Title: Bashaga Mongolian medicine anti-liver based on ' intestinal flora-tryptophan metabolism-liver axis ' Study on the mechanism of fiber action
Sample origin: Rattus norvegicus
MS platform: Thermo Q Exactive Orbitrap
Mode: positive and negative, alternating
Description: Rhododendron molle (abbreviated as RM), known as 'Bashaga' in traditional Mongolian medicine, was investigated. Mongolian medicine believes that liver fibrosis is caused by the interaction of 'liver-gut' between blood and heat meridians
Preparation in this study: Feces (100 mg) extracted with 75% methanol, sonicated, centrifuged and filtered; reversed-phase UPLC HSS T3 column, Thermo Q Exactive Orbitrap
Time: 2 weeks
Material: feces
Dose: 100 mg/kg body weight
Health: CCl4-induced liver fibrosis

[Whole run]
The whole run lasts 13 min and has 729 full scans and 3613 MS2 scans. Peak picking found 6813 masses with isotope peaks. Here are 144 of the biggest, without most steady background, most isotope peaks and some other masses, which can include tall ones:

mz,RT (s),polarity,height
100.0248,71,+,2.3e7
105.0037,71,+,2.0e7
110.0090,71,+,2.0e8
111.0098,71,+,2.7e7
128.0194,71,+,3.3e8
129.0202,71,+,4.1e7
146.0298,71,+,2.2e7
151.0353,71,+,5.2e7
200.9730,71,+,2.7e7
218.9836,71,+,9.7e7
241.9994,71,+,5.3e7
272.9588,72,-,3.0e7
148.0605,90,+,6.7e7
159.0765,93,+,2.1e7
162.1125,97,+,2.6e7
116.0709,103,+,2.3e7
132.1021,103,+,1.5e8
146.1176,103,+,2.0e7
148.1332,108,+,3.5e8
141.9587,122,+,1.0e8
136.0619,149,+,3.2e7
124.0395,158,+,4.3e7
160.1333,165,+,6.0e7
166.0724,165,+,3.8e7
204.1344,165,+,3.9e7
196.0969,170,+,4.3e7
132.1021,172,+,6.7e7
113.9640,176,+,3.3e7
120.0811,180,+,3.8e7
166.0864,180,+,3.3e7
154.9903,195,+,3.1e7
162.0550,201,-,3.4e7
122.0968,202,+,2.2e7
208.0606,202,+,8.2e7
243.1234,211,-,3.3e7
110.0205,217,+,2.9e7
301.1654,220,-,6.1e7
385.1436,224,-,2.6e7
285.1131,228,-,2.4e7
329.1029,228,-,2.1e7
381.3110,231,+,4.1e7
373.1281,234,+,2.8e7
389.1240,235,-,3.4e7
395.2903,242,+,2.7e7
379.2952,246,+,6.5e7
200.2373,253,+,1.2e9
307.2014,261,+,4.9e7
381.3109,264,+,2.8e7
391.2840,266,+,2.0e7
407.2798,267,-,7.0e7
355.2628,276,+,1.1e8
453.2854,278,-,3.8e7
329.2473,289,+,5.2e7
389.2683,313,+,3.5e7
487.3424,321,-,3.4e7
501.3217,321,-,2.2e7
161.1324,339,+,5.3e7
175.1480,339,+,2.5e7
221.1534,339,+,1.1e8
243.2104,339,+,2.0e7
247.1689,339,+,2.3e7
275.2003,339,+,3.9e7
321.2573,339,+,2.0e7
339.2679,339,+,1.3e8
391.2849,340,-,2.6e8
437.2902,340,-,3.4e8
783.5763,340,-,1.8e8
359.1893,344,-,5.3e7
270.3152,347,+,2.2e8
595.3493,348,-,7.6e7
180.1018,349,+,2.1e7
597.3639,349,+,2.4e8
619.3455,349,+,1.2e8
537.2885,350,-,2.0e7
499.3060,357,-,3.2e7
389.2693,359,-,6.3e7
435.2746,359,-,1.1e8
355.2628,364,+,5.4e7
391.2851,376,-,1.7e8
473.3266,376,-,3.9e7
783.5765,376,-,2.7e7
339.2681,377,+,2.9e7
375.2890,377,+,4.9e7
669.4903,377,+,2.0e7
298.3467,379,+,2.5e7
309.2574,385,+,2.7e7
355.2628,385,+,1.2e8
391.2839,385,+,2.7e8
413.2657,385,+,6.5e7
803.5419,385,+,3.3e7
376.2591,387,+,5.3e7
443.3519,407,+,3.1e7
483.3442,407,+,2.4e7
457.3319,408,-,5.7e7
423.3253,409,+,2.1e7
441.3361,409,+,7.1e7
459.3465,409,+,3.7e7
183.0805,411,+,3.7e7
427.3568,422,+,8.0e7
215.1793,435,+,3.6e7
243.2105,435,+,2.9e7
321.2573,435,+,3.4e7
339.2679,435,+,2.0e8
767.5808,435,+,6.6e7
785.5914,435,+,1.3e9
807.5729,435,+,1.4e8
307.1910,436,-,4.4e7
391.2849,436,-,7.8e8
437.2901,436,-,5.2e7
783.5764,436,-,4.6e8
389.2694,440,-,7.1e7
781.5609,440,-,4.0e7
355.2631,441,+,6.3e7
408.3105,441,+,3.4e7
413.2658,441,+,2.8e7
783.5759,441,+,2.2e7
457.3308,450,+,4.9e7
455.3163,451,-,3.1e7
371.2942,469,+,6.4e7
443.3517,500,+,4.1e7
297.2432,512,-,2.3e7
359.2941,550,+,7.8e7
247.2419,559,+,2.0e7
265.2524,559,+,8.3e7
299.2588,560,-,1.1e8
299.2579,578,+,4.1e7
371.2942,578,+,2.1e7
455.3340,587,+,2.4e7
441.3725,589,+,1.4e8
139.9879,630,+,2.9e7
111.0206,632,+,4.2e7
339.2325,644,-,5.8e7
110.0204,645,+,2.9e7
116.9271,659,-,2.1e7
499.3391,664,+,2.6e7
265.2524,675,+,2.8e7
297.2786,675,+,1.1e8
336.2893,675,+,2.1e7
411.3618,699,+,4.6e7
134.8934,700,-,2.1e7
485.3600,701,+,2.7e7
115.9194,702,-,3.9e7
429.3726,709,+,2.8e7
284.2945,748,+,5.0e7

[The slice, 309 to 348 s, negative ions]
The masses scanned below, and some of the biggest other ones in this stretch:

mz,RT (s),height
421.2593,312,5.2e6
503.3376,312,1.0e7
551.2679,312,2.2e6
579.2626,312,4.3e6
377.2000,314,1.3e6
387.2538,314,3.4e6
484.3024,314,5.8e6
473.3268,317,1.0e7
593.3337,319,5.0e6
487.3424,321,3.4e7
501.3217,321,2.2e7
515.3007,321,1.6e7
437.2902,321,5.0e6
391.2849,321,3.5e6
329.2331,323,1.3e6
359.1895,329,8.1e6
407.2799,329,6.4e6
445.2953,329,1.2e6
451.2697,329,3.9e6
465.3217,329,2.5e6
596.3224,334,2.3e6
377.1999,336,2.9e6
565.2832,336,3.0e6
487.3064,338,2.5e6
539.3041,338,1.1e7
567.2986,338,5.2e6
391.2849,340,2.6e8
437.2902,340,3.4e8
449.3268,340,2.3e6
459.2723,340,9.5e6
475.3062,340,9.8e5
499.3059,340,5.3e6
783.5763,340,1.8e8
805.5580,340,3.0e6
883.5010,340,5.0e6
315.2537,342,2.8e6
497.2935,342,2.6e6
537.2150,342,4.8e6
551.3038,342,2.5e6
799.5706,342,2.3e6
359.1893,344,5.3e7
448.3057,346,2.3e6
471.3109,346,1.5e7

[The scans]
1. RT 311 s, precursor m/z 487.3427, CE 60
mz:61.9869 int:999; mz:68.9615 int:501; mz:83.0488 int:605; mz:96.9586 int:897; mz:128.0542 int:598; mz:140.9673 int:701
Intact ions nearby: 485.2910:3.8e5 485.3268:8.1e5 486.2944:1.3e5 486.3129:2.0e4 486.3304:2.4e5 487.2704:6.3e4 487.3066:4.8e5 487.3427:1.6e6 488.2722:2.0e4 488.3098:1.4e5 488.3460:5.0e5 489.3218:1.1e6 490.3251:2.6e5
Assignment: Ion formula probably C30H47O5-. A better scan would help confirm this. Some main peaks are unassigned, so the spectrum may be mixed.

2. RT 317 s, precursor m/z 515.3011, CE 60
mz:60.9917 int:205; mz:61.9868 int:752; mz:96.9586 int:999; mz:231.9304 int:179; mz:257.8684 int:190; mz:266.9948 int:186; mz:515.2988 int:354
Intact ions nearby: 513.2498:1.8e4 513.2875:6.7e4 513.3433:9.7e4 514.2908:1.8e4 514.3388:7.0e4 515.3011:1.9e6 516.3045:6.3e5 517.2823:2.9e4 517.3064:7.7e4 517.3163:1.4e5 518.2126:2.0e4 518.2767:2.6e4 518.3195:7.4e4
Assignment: Ion formula probably C30H43O7-. A better scan would help confirm this. Some main peaks are unassigned, so the spectrum may be mixed.

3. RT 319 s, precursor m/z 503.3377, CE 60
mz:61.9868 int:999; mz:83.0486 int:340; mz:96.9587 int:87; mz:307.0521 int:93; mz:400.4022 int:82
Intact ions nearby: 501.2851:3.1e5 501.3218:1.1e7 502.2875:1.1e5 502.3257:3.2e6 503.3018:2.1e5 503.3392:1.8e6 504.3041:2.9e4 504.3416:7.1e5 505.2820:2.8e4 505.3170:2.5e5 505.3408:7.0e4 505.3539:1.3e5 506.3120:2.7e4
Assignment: Ion formula probably C30H47O6-. A better scan would help confirm this. Some main peaks are unassigned, so the spectrum may be mixed.

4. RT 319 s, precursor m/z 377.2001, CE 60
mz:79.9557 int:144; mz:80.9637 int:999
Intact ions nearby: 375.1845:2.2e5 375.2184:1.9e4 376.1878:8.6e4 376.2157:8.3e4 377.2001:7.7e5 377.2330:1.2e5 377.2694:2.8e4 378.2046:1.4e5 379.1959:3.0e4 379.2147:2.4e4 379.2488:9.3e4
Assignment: Ion formula probably C18H33O6S-. Some main peaks are unassigned, so the spectrum may be mixed.

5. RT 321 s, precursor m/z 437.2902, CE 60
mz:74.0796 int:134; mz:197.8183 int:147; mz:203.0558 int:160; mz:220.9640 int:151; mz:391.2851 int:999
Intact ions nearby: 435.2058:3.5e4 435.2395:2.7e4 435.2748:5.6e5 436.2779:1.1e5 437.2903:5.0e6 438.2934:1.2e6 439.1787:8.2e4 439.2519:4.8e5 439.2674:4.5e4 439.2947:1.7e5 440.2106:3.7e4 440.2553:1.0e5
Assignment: The ion is C25H41O6-.

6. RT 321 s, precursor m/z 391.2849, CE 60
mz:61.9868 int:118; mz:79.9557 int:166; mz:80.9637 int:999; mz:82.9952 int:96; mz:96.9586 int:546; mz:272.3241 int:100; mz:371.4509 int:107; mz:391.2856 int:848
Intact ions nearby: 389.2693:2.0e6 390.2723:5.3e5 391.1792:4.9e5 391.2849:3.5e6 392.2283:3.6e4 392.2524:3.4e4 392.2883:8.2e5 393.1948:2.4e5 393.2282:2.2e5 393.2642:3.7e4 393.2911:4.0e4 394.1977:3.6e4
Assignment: The ion is C24H39O4-. A better scan would help confirm this. Some main peaks are unassigned, so the spectrum may be mixed.

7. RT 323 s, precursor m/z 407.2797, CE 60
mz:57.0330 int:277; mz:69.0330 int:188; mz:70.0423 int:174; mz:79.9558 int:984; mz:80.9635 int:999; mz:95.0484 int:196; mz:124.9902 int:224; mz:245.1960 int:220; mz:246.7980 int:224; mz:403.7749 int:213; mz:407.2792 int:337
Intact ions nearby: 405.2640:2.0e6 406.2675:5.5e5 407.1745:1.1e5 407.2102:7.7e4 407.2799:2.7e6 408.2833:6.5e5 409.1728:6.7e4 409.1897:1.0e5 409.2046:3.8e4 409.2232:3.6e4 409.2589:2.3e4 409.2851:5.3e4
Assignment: Ion formula probably C24H39O5-. A better scan would help confirm this. Some main peaks are unassigned, so the spectrum may be mixed.

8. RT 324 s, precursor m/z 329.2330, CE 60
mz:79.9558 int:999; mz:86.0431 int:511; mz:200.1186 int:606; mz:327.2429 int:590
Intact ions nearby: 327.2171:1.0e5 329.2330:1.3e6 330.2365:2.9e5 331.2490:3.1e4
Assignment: Ion formula probably C18H33O5-. Some main peaks are unassigned, so the spectrum may be mixed.

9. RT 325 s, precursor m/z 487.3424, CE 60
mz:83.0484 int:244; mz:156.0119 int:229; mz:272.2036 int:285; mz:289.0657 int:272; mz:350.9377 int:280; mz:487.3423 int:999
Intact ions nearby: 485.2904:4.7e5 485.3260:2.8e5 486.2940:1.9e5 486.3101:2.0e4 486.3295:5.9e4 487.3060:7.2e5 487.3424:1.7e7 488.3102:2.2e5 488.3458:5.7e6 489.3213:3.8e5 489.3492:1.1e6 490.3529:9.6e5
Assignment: Ion formula probably C30H47O5-. Some main peaks are unassigned, so the spectrum may be mixed.

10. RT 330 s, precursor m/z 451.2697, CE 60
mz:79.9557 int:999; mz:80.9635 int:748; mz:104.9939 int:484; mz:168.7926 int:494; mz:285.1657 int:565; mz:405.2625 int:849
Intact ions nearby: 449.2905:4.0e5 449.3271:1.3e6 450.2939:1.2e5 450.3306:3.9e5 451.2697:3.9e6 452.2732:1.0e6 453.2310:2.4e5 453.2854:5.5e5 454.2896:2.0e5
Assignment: Ion formula probably C25H39O7-. Some main peaks are unassigned, so the spectrum may be mixed.

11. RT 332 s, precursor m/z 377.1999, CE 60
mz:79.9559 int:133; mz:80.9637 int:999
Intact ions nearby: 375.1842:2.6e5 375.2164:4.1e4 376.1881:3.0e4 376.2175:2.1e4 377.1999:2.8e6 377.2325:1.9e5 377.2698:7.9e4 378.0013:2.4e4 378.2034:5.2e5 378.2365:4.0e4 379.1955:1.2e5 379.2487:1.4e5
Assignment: The ion is C18H33O6S-. A better scan would help confirm this. Some main peaks are unassigned, so the spectrum may be mixed.

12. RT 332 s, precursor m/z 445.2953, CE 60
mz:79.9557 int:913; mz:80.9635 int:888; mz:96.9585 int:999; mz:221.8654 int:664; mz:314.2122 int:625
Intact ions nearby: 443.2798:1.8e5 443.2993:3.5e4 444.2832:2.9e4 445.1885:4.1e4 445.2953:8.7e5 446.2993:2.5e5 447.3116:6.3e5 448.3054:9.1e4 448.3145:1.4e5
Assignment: Ion formula probably C27H41O5-. Some main peaks are unassigned, so the spectrum may be mixed.

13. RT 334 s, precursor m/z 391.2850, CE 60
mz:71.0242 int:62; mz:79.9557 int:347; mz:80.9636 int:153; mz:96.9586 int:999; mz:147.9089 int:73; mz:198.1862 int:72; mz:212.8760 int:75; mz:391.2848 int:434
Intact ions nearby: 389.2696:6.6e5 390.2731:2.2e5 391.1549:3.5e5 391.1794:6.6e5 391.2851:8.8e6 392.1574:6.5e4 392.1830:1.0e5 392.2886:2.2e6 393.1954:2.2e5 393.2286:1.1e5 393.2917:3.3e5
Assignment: The ion is C24H39O4-. A better scan would help confirm this. Some main peaks are unassigned, so the spectrum may be mixed.

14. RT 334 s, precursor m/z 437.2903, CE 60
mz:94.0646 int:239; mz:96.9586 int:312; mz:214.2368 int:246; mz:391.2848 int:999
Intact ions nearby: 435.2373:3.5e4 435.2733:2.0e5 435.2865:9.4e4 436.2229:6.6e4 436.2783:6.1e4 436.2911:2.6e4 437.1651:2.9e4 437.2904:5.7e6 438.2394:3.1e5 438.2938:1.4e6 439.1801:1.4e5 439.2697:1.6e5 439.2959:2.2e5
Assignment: Elutes with scan 13, and together they fit one molecule, C24H40O4, as [M-H]- there and [M+HCOO]- here. The ion is then C25H41O6-.

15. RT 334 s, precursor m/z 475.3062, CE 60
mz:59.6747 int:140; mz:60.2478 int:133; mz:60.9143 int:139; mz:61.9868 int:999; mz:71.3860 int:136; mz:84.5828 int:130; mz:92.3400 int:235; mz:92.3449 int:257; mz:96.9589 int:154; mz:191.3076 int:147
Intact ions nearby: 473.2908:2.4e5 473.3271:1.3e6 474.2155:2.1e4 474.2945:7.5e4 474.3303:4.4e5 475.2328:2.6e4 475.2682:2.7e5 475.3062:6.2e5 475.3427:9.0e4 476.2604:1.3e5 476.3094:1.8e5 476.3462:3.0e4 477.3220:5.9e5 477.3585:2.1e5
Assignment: Ion formula probably C28H43O6-. Some main peaks are unassigned, so the spectrum may be mixed.

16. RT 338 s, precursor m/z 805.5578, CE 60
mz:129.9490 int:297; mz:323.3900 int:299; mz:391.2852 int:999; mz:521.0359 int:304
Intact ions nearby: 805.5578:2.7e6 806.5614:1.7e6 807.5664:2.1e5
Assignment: Ion formula probably C48H78NaO8-. This ion alone may not settle the call.
Peak assignments: 391.2852: C22H40NaO4-

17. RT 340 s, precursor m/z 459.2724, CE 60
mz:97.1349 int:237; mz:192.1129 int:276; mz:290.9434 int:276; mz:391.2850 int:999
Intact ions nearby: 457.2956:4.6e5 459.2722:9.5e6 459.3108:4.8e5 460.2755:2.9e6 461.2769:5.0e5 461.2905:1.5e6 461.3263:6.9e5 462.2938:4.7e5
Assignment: Comes out with scan 13, and together they fit one molecule, C24H40O4, as [M-H]- there and [M-H+HCOONa]- here. So this ion is probably C25H40NaO6-.

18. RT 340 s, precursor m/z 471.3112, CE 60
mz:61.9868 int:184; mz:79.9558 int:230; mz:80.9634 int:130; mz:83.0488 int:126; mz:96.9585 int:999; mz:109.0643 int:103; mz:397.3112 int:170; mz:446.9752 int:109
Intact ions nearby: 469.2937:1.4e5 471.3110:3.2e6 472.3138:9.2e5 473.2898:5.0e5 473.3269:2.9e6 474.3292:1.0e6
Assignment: Ion formula probably C29H43O5-. A better scan would help confirm this. Some main peaks are unassigned, so the spectrum may be mixed.

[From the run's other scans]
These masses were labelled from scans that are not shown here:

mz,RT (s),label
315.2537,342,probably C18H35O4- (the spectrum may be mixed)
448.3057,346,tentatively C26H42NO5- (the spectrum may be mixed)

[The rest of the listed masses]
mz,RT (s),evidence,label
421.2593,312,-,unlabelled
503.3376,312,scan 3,tentatively C30H47O6- (the spectrum may be mixed)
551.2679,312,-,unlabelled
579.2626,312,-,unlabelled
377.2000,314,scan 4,tentatively C18H33O6S- (the spectrum may be mixed)
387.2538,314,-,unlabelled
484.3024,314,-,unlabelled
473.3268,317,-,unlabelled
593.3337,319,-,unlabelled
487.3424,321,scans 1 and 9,tentatively C30H47O5- (the spectrum may be mixed)
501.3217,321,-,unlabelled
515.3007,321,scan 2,tentatively C30H43O7- (the spectrum may be mixed)
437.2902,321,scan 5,probably C25H41O6-
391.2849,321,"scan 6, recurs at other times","probably C24H39O4- (the spectrum may be mixed) (perhaps background, or a peak's tail)"
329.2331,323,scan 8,tentatively C18H33O5- (the spectrum may be mixed)
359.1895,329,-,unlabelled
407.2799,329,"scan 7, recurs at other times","tentatively C24H39O5- (the spectrum may be mixed) (perhaps background, or a peak's tail)"
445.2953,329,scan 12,tentatively C27H41O5- (the spectrum may be mixed)
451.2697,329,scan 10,tentatively C25H39O7- (the spectrum may be mixed)
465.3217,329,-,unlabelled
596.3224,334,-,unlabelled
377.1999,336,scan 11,probably C18H33O6S- (the spectrum may be mixed)
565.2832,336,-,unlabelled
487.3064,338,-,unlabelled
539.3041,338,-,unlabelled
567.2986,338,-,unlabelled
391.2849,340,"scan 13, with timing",probably [M-H]- of the molecule that gives 437.2902 (C24H40O4)
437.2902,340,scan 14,"probably C25H41O6-, which with 391.2849, 459.2723 and 783.5763 fits [M+HCOO]- of C24H40O4"
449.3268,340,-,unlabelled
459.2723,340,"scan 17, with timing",probably [M-H+HCOONa]- of the molecule that gives 437.2902 (C24H40O4)
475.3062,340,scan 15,tentatively C28H43O6- (the spectrum may be mixed)
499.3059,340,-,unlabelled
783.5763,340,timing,probably [2M-H]- of the molecule that gives 437.2902 (C24H40O4)
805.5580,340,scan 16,tentatively C48H78NaO8-
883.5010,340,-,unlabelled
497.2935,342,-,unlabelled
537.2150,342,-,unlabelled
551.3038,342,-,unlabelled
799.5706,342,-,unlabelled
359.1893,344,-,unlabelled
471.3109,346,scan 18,tentatively C29H43O5- (the spectrum may be mixed)

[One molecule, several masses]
- At 340 s, 4 masses probably come from one molecule, C24H40O4: 437.2902 [M+HCOO]-, 391.2849 [M-H]-, 459.2723 [M-H+HCOONa]- and 783.5763 [2M-H]-.